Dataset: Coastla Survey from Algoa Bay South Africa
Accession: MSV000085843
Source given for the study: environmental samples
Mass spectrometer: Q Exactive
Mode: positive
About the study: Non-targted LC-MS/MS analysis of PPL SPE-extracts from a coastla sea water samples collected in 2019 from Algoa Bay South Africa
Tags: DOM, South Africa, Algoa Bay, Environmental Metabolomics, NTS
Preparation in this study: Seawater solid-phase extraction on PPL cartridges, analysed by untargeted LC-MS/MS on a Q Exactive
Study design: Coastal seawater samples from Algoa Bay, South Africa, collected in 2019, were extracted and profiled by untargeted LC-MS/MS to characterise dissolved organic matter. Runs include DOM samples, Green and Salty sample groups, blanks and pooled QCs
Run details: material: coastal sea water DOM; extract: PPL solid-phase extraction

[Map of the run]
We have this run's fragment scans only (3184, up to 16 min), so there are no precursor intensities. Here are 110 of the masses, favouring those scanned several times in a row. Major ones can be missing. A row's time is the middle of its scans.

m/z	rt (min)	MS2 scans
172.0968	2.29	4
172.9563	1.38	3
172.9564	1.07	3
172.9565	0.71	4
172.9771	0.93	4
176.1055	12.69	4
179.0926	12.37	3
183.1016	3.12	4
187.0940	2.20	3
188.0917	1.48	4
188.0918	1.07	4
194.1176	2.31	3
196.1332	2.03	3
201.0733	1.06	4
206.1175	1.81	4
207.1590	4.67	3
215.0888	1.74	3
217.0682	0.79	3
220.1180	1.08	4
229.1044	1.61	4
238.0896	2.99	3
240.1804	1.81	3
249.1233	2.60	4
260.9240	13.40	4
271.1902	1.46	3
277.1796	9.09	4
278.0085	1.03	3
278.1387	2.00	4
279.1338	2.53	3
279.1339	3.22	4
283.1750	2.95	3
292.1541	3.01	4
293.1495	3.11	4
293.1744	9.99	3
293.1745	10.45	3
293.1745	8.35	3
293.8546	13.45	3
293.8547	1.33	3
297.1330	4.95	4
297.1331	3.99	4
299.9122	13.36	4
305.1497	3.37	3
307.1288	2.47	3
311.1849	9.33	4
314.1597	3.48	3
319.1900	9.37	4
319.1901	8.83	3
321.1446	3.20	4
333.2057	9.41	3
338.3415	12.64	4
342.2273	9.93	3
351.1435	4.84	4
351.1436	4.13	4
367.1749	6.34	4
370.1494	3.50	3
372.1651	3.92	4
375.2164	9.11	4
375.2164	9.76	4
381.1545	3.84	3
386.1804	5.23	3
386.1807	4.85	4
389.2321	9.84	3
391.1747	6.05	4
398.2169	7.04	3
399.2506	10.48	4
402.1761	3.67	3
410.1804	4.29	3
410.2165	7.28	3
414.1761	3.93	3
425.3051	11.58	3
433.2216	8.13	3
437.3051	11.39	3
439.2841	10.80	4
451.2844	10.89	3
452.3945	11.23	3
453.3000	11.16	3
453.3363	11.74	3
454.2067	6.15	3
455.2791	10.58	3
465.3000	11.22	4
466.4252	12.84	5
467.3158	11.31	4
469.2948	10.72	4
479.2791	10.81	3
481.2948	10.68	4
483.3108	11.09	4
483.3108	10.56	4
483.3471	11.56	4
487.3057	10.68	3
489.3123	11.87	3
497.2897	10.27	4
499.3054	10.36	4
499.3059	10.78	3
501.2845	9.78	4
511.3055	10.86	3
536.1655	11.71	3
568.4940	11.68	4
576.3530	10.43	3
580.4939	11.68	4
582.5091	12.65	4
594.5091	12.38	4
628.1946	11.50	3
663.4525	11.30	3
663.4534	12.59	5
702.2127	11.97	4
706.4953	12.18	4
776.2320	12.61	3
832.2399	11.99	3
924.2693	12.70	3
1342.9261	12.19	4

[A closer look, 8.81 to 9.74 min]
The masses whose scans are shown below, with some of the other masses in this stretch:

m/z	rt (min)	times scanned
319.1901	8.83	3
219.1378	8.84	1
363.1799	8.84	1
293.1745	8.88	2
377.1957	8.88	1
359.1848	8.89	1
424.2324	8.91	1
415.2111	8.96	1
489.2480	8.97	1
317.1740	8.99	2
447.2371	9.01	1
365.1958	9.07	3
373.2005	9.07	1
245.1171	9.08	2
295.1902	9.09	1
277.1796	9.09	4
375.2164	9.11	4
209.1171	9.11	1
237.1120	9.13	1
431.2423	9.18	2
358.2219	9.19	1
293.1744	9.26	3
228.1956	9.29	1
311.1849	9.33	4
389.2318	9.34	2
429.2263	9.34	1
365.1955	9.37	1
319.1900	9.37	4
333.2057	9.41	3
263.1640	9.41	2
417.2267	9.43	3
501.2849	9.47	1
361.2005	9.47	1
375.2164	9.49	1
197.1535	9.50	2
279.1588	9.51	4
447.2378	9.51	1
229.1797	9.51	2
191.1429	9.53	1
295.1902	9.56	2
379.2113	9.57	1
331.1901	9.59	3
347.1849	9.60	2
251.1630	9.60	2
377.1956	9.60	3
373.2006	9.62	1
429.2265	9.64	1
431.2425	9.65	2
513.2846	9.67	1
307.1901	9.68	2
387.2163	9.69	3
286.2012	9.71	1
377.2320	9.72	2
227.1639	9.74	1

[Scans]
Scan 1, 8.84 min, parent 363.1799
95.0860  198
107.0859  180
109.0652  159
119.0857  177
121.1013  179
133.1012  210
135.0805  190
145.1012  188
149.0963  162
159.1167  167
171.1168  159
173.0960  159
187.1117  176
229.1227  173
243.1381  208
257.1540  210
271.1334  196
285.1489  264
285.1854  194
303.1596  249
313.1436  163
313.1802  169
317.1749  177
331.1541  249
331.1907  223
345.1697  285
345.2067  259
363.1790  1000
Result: C20H27O6+; most likely C20H26O6 as [M+H]+. No structure assigned.
Fragment ions:
  m/z 95.0860 C7H11+
  m/z 107.0859 C8H11+
  m/z 109.0652 C7H9O+
  m/z 119.0857 C9H11+
  m/z 171.1168 C13H15+
  m/z 229.1227 C15H17O2+
  m/z 243.1381 C16H19O2+
  m/z 257.1540 C17H21O2+
  m/z 271.1334 C17H19O3+
  m/z 285.1489 C18H21O3+
  m/z 285.1854 C19H25O2+
  m/z 303.1596 C18H23O4+
  m/z 313.1436 C19H21O4+
  m/z 317.1749 C19H25O4+
  m/z 331.1541 C19H23O5+
  m/z 345.1697 C20H25O5+
  m/z 363.1790 precursor

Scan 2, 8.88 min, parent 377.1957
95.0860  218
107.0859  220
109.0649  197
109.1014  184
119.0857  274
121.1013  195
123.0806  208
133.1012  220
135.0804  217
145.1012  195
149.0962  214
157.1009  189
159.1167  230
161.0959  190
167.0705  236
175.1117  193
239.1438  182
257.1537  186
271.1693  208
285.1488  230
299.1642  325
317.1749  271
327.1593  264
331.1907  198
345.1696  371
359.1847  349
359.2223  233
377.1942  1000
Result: C21H29O6+; most likely C21H28O6 as [M+H]+. No structure assigned. Likely class: Prenol lipids.
Fragment ions:
  m/z 95.0860 C7H11+
  m/z 107.0859 C8H11+
  m/z 109.0649 C7H9O+
  m/z 109.1014 C8H13+
  m/z 119.0857 C9H11+
  m/z 167.0705 C9H11O3+
  m/z 239.1438 C17H19O+
  m/z 257.1537 C17H21O2+
  m/z 271.1693 C18H23O2+
  m/z 285.1488 C18H21O3+
  m/z 299.1642 C19H23O3+
  m/z 317.1749 C19H25O4+
  m/z 327.1593 C20H23O4+
  m/z 331.1907 C20H27O4+
  m/z 345.1696 C20H25O5+
  m/z 377.1942 precursor

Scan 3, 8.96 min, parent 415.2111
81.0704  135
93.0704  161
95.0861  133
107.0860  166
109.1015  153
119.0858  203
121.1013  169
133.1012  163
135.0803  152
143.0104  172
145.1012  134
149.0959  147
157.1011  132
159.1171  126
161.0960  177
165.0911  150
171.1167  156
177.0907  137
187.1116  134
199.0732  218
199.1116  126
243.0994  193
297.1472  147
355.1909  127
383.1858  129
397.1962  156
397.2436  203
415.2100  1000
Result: Ion formula probably C24H31O6+.
Fragment ions:
  m/z 81.0704 C6H9+
  m/z 93.0704 C7H9+
  m/z 95.0861 C7H11+
  m/z 107.0860 C8H11+
  m/z 109.1015 C8H13+
  m/z 119.0858 C9H11+
  m/z 165.0911 C10H13O2+
  m/z 171.1167 C13H15+
  m/z 177.0907 C11H13O2+
  m/z 199.1116 C14H15O+
  m/z 355.1909 C22H27O4+
  m/z 383.1858 C23H27O5+
  m/z 415.2100 precursor

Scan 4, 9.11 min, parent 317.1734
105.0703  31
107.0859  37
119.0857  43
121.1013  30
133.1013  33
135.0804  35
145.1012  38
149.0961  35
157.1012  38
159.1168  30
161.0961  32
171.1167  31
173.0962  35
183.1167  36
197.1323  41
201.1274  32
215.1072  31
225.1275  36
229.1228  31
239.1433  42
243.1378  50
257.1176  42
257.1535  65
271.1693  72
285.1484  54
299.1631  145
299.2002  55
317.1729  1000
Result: Precursor loses H2O to 299.1631, CH4O to 285.1484, CH2O2 to 271.1693, C2H4O2 to 257.1535. By mass alone: 171.1167 C13H15+, 119.0857 C9H11+, 107.0859 C8H11+, 105.0703 C8H9+. Formula: undetermined. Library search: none.

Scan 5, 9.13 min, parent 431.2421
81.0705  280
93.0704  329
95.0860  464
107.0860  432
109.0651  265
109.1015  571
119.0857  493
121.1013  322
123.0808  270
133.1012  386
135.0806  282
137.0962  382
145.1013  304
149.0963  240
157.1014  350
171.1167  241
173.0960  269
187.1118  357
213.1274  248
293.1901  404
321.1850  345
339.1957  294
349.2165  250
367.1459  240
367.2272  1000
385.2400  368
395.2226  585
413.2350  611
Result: C25H35O6+; most likely C25H34O6 as [M+H]+. No structure assigned.
Fragment ions:
  m/z 81.0705 C6H9+
  m/z 93.0704 C7H9+
  m/z 95.0860 C7H11+
  m/z 107.0860 C8H11+
  m/z 109.0651 C7H9O+
  m/z 109.1015 C8H13+
  m/z 119.0857 C9H11+
  m/z 137.0962 C9H13O+
  m/z 171.1167 C13H15+
  m/z 213.1274 C15H17O+
  m/z 293.1901 C21H25O+
  m/z 321.1850 C22H25O2+
  m/z 339.1957 C22H27O3+
  m/z 349.2165 C24H29O2+
  m/z 367.2272 C24H31O3+
  m/z 395.2226 C25H31O4+

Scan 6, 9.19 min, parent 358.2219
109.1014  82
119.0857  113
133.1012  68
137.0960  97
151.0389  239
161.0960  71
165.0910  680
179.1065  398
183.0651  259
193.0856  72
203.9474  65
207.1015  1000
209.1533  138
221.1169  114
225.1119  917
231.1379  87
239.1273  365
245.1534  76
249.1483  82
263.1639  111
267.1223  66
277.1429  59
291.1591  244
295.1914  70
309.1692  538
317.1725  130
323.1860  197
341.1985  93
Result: C18H32NO6+; most likely C18H28O6 as [M+NH4]+. No structure assigned.
Fragment ions:
  m/z 109.1014 C8H13+
  m/z 119.0857 C9H11+
  m/z 137.0960 C9H13O+
  m/z 151.0389 C8H7O3+
  m/z 165.0910 C10H13O2+
  m/z 179.1065 C11H15O2+
  m/z 183.0651 C9H11O4+
  m/z 193.0856 C11H13O3+
  m/z 209.1533 C13H21O2+
  m/z 225.1119 C12H17O4+
  m/z 231.1379 C15H19O2+
  m/z 239.1273 C13H19O4+
  m/z 245.1534 C16H21O2+
  m/z 249.1483 C15H21O3+
  m/z 263.1639 C16H23O3+
  m/z 277.1429 C16H21O4+
  m/z 291.1591 C17H23O4+
  m/z 295.1914 C17H27O4+
  m/z 309.1692 C17H25O5+
  m/z 323.1860 C18H27O5+

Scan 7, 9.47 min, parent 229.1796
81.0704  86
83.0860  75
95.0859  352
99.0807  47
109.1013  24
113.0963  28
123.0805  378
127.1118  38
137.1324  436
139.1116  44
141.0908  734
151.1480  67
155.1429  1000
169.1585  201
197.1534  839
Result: C13H25O3+; most likely C13H24O3 as [M+H]+. No structure assigned.
Fragment ions:
  m/z 81.0704 C6H9+
  m/z 83.0860 C6H11+
  m/z 95.0859 C7H11+
  m/z 99.0807 C6H11O+
  m/z 137.1324 C10H17+
  m/z 139.1116 C9H15O+
  m/z 141.0908 C8H13O2+
  m/z 151.1480 C11H19+
  m/z 155.1429 C10H19O+
  m/z 169.1585 C11H21O+
  m/z 197.1534 C12H21O2+

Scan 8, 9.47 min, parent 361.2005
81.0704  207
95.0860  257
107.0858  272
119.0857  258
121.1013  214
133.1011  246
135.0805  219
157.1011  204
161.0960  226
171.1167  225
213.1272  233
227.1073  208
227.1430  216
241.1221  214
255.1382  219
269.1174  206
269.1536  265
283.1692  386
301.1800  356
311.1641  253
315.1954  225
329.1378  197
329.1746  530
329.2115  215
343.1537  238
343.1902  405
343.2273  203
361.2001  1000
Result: Composition C21H29O5+; not identified further.
Fragment ions:
  m/z 81.0704 C6H9+
  m/z 95.0860 C7H11+
  m/z 107.0858 C8H11+
  m/z 119.0857 C9H11+
  m/z 171.1167 C13H15+
  m/z 213.1272 C15H17O+
  m/z 227.1073 C15H15O2+
  m/z 227.1430 C16H19O+
  m/z 241.1221 C16H17O2+
  m/z 255.1382 C17H19O2+
  m/z 269.1536 C18H21O2+
  m/z 283.1692 C19H23O2+
  m/z 301.1800 C19H25O3+
  m/z 311.1641 C20H23O3+
  m/z 315.1954 C20H27O3+
  m/z 329.1746 C20H25O4+
  m/z 343.1902 C21H27O4+
  m/z 361.2001 precursor

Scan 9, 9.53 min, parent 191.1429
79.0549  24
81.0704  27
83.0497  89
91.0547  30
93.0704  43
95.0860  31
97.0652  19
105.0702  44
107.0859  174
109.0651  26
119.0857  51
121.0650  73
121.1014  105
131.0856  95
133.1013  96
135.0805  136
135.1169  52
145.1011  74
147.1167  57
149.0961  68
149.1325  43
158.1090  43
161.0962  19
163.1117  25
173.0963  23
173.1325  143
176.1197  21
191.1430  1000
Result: Composition C13H19O+; not identified further.
Fragment ions:
  m/z 79.0549 C6H7+
  m/z 81.0704 C6H9+
  m/z 83.0497 C5H7O+
  m/z 91.0547 C7H7+
  m/z 93.0704 C7H9+
  m/z 95.0860 C7H11+
  m/z 97.0652 C6H9O+
  m/z 105.0702 C8H9+
  m/z 107.0859 C8H11+
  m/z 109.0651 C7H9O+
  m/z 119.0857 C9H11+
  m/z 121.0650 C8H9O+
  m/z 131.0856 C10H11+
  m/z 135.1169 C10H15+
  m/z 147.1167 C11H15+
  m/z 149.1325 C11H17+
  m/z 158.1090 C12H14+•
  m/z 163.1117 C11H15O+
  m/z 173.1325 C13H17+
  m/z 176.1197 C12H16O+•
  m/z 191.1430 precursor

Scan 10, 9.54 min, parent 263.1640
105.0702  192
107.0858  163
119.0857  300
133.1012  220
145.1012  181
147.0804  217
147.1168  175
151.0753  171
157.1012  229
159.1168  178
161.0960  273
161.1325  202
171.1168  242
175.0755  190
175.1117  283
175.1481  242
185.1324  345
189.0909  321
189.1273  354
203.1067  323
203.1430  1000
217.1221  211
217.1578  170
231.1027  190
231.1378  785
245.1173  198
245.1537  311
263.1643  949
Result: Composition C16H23O3+; not identified further.
Fragment ions:
  m/z 105.0702 C8H9+
  m/z 107.0858 C8H11+
  m/z 119.0857 C9H11+
  m/z 147.0804 C10H11O+
  m/z 147.1168 C11H15+
  m/z 151.0753 C9H11O2+
  m/z 161.1325 C12H17+
  m/z 171.1168 C13H15+
  m/z 175.0755 C11H11O2+
  m/z 175.1481 C13H19+
  m/z 185.1324 C14H17+
  m/z 189.0909 C12H13O2+
  m/z 189.1273 C13H17O+
  m/z 203.1067 C13H15O2+
  m/z 203.1430 C14H19O+
  m/z 217.1221 C14H17O2+
  m/z 231.1378 C15H19O2+
  m/z 245.1537 C16H21O2+
  m/z 263.1643 precursor

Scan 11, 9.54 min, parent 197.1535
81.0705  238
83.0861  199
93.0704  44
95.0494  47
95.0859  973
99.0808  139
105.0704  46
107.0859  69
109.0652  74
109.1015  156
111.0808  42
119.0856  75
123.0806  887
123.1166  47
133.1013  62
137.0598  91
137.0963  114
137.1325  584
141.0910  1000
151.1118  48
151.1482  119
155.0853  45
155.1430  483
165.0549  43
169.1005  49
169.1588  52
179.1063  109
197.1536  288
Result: Composition C12H21O2+; not identified further.
Fragment ions:
  m/z 81.0705 C6H9+
  m/z 83.0861 C6H11+
  m/z 93.0704 C7H9+
  m/z 95.0494 C6H7O+
  m/z 95.0859 C7H11+
  m/z 99.0808 C6H11O+
  m/z 105.0704 C8H9+
  m/z 107.0859 C8H11+
  m/z 109.0652 C7H9O+
  m/z 109.1015 C8H13+
  m/z 111.0808 C7H11O+
  m/z 119.0856 C9H11+
  m/z 123.1166 C9H15+
  m/z 137.0963 C9H13O+
  m/z 137.1325 C10H17+
  m/z 141.0910 C8H13O2+
  m/z 151.1118 C10H15O+
  m/z 151.1482 C11H19+
  m/z 155.1430 C10H19O+
  m/z 169.1588 C11H21O+
  m/z 197.1536 precursor

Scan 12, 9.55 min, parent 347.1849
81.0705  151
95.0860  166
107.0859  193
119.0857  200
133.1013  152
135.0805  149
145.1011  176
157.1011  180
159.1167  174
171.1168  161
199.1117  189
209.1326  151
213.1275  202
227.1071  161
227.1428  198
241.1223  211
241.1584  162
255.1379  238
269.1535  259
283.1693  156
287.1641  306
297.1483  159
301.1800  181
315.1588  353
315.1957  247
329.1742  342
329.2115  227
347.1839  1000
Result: Composition C20H27O5+; not identified further.
Fragment ions:
  m/z 81.0705 C6H9+
  m/z 95.0860 C7H11+
  m/z 107.0859 C8H11+
  m/z 119.0857 C9H11+
  m/z 171.1168 C13H15+
  m/z 199.1117 C14H15O+
  m/z 209.1326 C16H17+
  m/z 213.1275 C15H17O+
  m/z 227.1071 C15H15O2+
  m/z 227.1428 C16H19O+
  m/z 241.1223 C16H17O2+
  m/z 241.1584 C17H21O+
  m/z 255.1379 C17H19O2+
  m/z 269.1535 C18H21O2+
  m/z 283.1693 C19H23O2+
  m/z 287.1641 C18H23O3+
  m/z 297.1483 C19H21O3+
  m/z 301.1800 C19H25O3+
  m/z 315.1588 C19H23O4+
  m/z 329.1742 C20H25O4+
  m/z 347.1839 precursor

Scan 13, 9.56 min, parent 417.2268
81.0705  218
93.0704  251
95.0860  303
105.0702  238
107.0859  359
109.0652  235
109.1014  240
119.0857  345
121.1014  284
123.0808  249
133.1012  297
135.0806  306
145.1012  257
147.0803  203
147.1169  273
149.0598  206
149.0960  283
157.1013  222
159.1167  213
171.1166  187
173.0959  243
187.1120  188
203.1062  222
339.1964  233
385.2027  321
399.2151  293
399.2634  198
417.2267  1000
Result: Composition C24H33O6+; not identified further.
Possible structures for C24H32O6 [M+H]+ (probability):
  14% Asperterpene F, C=C1CC2C3(C)CCC(=O)C(C)(C)C3C(=O)C(O)C2(C)C2C(=O)OC(C)C(=O)C12C
  3% Atranone C, CC1=CCC2=C(C(C)C)CC(=O)OC2(C)CCC(C)=C2OC(=O)C3C2C1OC3(C)O
  83% not listed
Fragment ions:
  m/z 81.0705 C6H9+
  m/z 93.0704 C7H9+
  m/z 95.0860 C7H11+
  m/z 105.0702 C8H9+
  m/z 107.0859 C8H11+
  m/z 109.0652 C7H9O+
  m/z 109.1014 C8H13+
  m/z 119.0857 C9H11+
  m/z 147.0803 C10H11O+
  m/z 147.1169 C11H15+
  m/z 149.0598 C9H9O2+
  m/z 171.1166 C13H15+
  m/z 203.1062 C13H15O2+
  m/z 339.1964 C22H27O3+
  m/z 417.2267 precursor

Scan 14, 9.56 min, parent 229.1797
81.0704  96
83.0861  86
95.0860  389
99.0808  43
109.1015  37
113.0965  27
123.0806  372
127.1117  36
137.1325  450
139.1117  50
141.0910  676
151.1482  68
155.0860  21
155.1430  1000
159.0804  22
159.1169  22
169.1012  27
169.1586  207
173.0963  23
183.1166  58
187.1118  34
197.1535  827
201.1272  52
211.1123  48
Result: C13H25O3+; most likely C13H24O3 as [M+H]+. No structure assigned.
Fragment ions:
  m/z 81.0704 C6H9+
  m/z 83.0861 C6H11+
  m/z 95.0860 C7H11+
  m/z 99.0808 C6H11O+
  m/z 137.1325 C10H17+
  m/z 139.1117 C9H15O+
  m/z 141.0910 C8H13O2+
  m/z 151.1482 C11H19+
  m/z 155.1430 C10H19O+
  m/z 169.1586 C11H21O+
  m/z 197.1535 C12H21O2+

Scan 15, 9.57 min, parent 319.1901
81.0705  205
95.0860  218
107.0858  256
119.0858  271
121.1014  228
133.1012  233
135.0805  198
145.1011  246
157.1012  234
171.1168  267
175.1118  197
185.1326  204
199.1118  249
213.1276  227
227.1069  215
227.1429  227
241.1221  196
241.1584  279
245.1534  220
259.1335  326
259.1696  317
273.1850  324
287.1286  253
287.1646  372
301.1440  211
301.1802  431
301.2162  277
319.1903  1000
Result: Composition C19H27O4+; not identified further.
Fragment ions:
  m/z 81.0705 C6H9+
  m/z 95.0860 C7H11+
  m/z 107.0858 C8H11+
  m/z 119.0858 C9H11+
  m/z 171.1168 C13H15+
  m/z 185.1326 C14H17+
  m/z 199.1118 C14H15O+
  m/z 213.1276 C15H17O+
  m/z 227.1429 C16H19O+
  m/z 241.1221 C16H17O2+
  m/z 241.1584 C17H21O+
  m/z 245.1534 C16H21O2+
  m/z 259.1335 C16H19O3+
  m/z 259.1696 C17H23O2+
  m/z 273.1850 C18H25O2+
  m/z 287.1646 C18H23O3+
  m/z 301.1802 C19H25O3+
  m/z 319.1903 precursor

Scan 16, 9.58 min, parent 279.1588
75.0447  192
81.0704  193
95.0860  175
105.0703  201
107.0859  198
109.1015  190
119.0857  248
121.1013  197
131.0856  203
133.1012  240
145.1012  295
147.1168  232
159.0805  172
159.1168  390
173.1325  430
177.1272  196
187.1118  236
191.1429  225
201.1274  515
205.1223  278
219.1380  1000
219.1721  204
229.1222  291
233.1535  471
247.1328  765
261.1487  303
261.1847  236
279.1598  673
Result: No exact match. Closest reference: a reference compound, CC(C(=O)O)=C1CCC2(C)CCC(=O)C(C)C2C1=O ([M+H]+ 265.1434), shifted by +14.0157 (+CH2). So [M+H]+ of C16H22O4. The scaffold is a hypothesis.
Fragment ions:
  m/z 81.0704 C6H9+
  m/z 95.0860 C7H11+
  m/z 105.0703 C8H9+
  m/z 107.0859 C8H11+
  m/z 109.1015 C8H13+
  m/z 119.0857 C9H11+
  m/z 131.0856 C10H11+
  m/z 147.1168 C11H15+
  m/z 159.0805 C11H11O+
  m/z 173.1325 C13H17+
  m/z 177.1272 C12H17O+
  m/z 191.1429 C13H19O+
  m/z 201.1274 C14H17O+
  m/z 205.1223 C13H17O2+
  m/z 219.1380 C14H19O2+
  m/z 229.1222 C15H17O2+
  m/z 233.1535 C15H21O2+
  m/z 247.1328 C15H19O3+
  m/z 261.1487 C16H21O3+
  m/z 279.1598 precursor

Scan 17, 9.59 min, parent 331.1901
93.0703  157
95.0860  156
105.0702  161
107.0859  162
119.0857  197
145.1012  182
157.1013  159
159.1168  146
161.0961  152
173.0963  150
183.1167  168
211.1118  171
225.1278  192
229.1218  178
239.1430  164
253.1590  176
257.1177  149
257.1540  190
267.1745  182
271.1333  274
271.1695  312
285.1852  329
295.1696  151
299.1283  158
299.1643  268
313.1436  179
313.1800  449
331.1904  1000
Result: Composition C20H27O4+; not identified further.
Fragment ions:
  m/z 93.0703 C7H9+
  m/z 95.0860 C7H11+
  m/z 105.0702 C8H9+
  m/z 107.0859 C8H11+
  m/z 119.0857 C9H11+
  m/z 183.1167 C14H15+
  m/z 211.1118 C15H15O+
  m/z 225.1278 C16H17O+
  m/z 229.1218 C15H17O2+
  m/z 239.1430 C17H19O+
  m/z 253.1590 C18H21O+
  m/z 257.1177 C16H17O3+
  m/z 257.1540 C17H21O2+
  m/z 267.1745 C19H23O+
  m/z 271.1333 C17H19O3+
  m/z 271.1695 C18H23O2+
  m/z 285.1852 C19H25O2+
  m/z 295.1696 C20H23O2+
  m/z 299.1643 C19H23O3+
  m/z 313.1800 C20H25O3+
  m/z 331.1904 precursor

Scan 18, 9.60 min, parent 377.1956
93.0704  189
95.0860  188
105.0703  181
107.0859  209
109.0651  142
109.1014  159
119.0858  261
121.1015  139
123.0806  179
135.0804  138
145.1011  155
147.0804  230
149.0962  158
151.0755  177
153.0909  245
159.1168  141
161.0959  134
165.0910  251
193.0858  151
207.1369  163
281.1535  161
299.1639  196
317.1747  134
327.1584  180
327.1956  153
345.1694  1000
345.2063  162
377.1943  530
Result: Composition C21H29O6+; not identified further.
Fragment ions:
  m/z 93.0704 C7H9+
  m/z 95.0860 C7H11+
  m/z 105.0703 C8H9+
  m/z 107.0859 C8H11+
  m/z 109.0651 C7H9O+
  m/z 109.1014 C8H13+
  m/z 119.0858 C9H11+
  m/z 147.0804 C10H11O+
  m/z 151.0755 C9H11O2+
  m/z 153.0909 C9H13O2+
  m/z 165.0910 C10H13O2+
  m/z 193.0858 C11H13O3+
  m/z 281.1535 C19H21O2+
  m/z 299.1639 C19H23O3+
  m/z 317.1747 C19H25O4+
  m/z 345.1694 C20H25O5+
  m/z 377.1943 precursor

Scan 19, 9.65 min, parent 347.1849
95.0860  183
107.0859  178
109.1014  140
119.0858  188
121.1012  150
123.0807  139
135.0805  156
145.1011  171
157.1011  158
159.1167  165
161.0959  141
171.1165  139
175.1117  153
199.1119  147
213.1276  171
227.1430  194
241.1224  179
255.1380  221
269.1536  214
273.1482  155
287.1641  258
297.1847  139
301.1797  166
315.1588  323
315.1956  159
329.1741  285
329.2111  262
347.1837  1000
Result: Composition C20H27O5+; not identified further.
Fragment ions:
  m/z 95.0860 C7H11+
  m/z 107.0859 C8H11+
  m/z 109.1014 C8H13+
  m/z 119.0858 C9H11+
  m/z 171.1165 C13H15+
  m/z 199.1119 C14H15O+
  m/z 213.1276 C15H17O+
  m/z 227.1430 C16H19O+
  m/z 241.1224 C16H17O2+
  m/z 255.1380 C17H19O2+
  m/z 269.1536 C18H21O2+
  m/z 273.1482 C17H21O3+
  m/z 287.1641 C18H23O3+
  m/z 301.1797 C19H25O3+
  m/z 315.1588 C19H23O4+
  m/z 347.1837 precursor

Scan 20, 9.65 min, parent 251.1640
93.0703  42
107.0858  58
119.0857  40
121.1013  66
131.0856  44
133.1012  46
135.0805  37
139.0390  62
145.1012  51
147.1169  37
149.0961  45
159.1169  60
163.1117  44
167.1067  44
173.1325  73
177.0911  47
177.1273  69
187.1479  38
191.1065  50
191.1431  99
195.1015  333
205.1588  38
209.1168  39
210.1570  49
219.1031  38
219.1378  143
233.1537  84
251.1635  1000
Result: C15H23O3+; most likely C15H22O3 as [M+H]+. No structure assigned.
Fragment ions:
  m/z 93.0703 C7H9+
  m/z 107.0858 C8H11+
  m/z 119.0857 C9H11+
  m/z 131.0856 C10H11+
  m/z 139.0390 C7H7O3+
  m/z 147.1169 C11H15+
  m/z 163.1117 C11H15O+
  m/z 167.1067 C10H15O2+
  m/z 173.1325 C13H17+
  m/z 177.0911 C11H13O2+
  m/z 177.1273 C12H17O+
  m/z 187.1479 C14H19+
  m/z 191.1065 C12H15O2+
  m/z 191.1431 C13H19O+
  m/z 195.1015 C11H15O3+
  m/z 205.1588 C14H21O+
  m/z 209.1168 C12H17O3+
  m/z 219.1378 C14H19O2+
  m/z 233.1537 C15H21O2+
  m/z 251.1635 precursor

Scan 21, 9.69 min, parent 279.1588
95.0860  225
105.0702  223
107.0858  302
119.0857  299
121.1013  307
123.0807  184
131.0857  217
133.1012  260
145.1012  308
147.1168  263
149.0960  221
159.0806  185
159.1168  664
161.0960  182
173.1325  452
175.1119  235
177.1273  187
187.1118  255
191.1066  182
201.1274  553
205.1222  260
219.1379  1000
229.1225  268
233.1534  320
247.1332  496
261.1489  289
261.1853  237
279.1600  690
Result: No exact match. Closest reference: a known compound, CC(C(=O)O)=C1CCC2(C)CCC(=O)C(C)C2C1=O ([M+H]+ 265.1434), shifted by +14.0157 (+CH2). Formula C16H22O4, [M+H]+. The formula is firmer than the structure.
Fragment ions:
  m/z 95.0860 C7H11+
  m/z 105.0702 C8H9+
  m/z 107.0858 C8H11+
  m/z 119.0857 C9H11+
  m/z 131.0857 C10H11+
  m/z 147.1168 C11H15+
  m/z 159.0806 C11H11O+
  m/z 173.1325 C13H17+
  m/z 177.1273 C12H17O+
  m/z 191.1066 C12H15O2+
  m/z 201.1274 C14H17O+
  m/z 205.1222 C13H17O2+
  m/z 219.1379 C14H19O2+
  m/z 229.1225 C15H17O2+
  m/z 233.1534 C15H21O2+
  m/z 247.1332 C15H19O3+
  m/z 261.1489 C16H21O3+
  m/z 279.1600 precursor

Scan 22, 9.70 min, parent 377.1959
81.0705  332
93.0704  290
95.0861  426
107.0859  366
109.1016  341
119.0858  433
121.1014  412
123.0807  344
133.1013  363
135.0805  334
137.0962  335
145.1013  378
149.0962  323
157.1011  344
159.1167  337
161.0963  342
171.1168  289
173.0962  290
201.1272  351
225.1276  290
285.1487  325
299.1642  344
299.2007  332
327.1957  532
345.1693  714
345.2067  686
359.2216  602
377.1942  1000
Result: Composition C21H29O6+; not identified further.
Fragment ions:
  m/z 81.0705 C6H9+
  m/z 93.0704 C7H9+
  m/z 95.0861 C7H11+
  m/z 107.0859 C8H11+
  m/z 109.1016 C8H13+
  m/z 119.0858 C9H11+
  m/z 137.0962 C9H13O+
  m/z 171.1168 C13H15+
  m/z 201.1272 C14H17O+
  m/z 225.1276 C16H17O+
  m/z 285.1487 C18H21O3+
  m/z 299.1642 C19H23O3+
  m/z 299.2007 C20H27O2+
  m/z 345.1693 C20H25O5+
  m/z 377.1942 precursor

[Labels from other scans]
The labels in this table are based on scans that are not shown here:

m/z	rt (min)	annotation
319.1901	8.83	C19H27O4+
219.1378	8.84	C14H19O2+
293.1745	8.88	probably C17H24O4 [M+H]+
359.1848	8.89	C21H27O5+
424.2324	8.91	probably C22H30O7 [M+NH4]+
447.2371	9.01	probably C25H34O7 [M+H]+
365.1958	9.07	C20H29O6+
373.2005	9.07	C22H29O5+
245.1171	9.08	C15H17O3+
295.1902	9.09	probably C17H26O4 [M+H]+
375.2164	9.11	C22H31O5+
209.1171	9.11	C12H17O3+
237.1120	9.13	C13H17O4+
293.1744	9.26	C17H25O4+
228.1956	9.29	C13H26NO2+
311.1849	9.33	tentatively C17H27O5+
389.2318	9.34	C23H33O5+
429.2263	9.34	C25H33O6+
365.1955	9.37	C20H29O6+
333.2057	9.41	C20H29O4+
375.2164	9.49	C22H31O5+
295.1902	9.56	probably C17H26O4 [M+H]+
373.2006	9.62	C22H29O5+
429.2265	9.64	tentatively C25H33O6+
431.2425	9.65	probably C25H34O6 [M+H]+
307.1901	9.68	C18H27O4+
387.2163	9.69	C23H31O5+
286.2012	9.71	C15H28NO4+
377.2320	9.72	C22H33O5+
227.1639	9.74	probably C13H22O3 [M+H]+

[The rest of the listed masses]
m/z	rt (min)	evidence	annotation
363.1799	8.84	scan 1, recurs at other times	probably C20H26O6 [M+H]+ (perhaps background, or a peak's tail)
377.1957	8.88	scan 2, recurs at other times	probably C21H28O6 [M+H]+ (perhaps background, or a peak's tail)
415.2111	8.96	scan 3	tentatively C24H31O6+
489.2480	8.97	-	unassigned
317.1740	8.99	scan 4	unassigned
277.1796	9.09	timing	probably [M+H-H2O]+ of the molecule that gives 295.1902 (C17H26O4)
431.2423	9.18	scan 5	probably C25H34O6 [M+H]+
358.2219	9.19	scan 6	probably C18H28O6 [M+NH4]+
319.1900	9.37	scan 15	C19H27O4+
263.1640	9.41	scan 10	C16H23O3+
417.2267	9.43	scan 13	C24H33O6+
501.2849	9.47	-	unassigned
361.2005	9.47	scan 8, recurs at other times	C21H29O5+ (perhaps background, or a peak's tail)
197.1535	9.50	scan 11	C12H21O2+
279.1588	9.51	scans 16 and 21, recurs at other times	probably C16H22O4 [M+H]+ (perhaps background, or a peak's tail)
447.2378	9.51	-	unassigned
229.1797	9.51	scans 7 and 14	probably C13H24O3 [M+H]+
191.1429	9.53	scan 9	C13H19O+
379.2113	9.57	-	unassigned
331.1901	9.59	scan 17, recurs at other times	C20H27O4+ (perhaps background, or a peak's tail)
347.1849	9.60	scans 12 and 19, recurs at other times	C20H27O5+ (perhaps background, or a peak's tail)
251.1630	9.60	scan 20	probably C15H22O3 [M+H]+
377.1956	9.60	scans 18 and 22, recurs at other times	C21H29O6+ (perhaps background, or a peak's tail)
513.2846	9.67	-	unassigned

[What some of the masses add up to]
- At 9.09 min, 2 masses probably come from one molecule, C17H26O4: 295.1902 [M+H]+ and 277.1796 [M+H-H2O]+.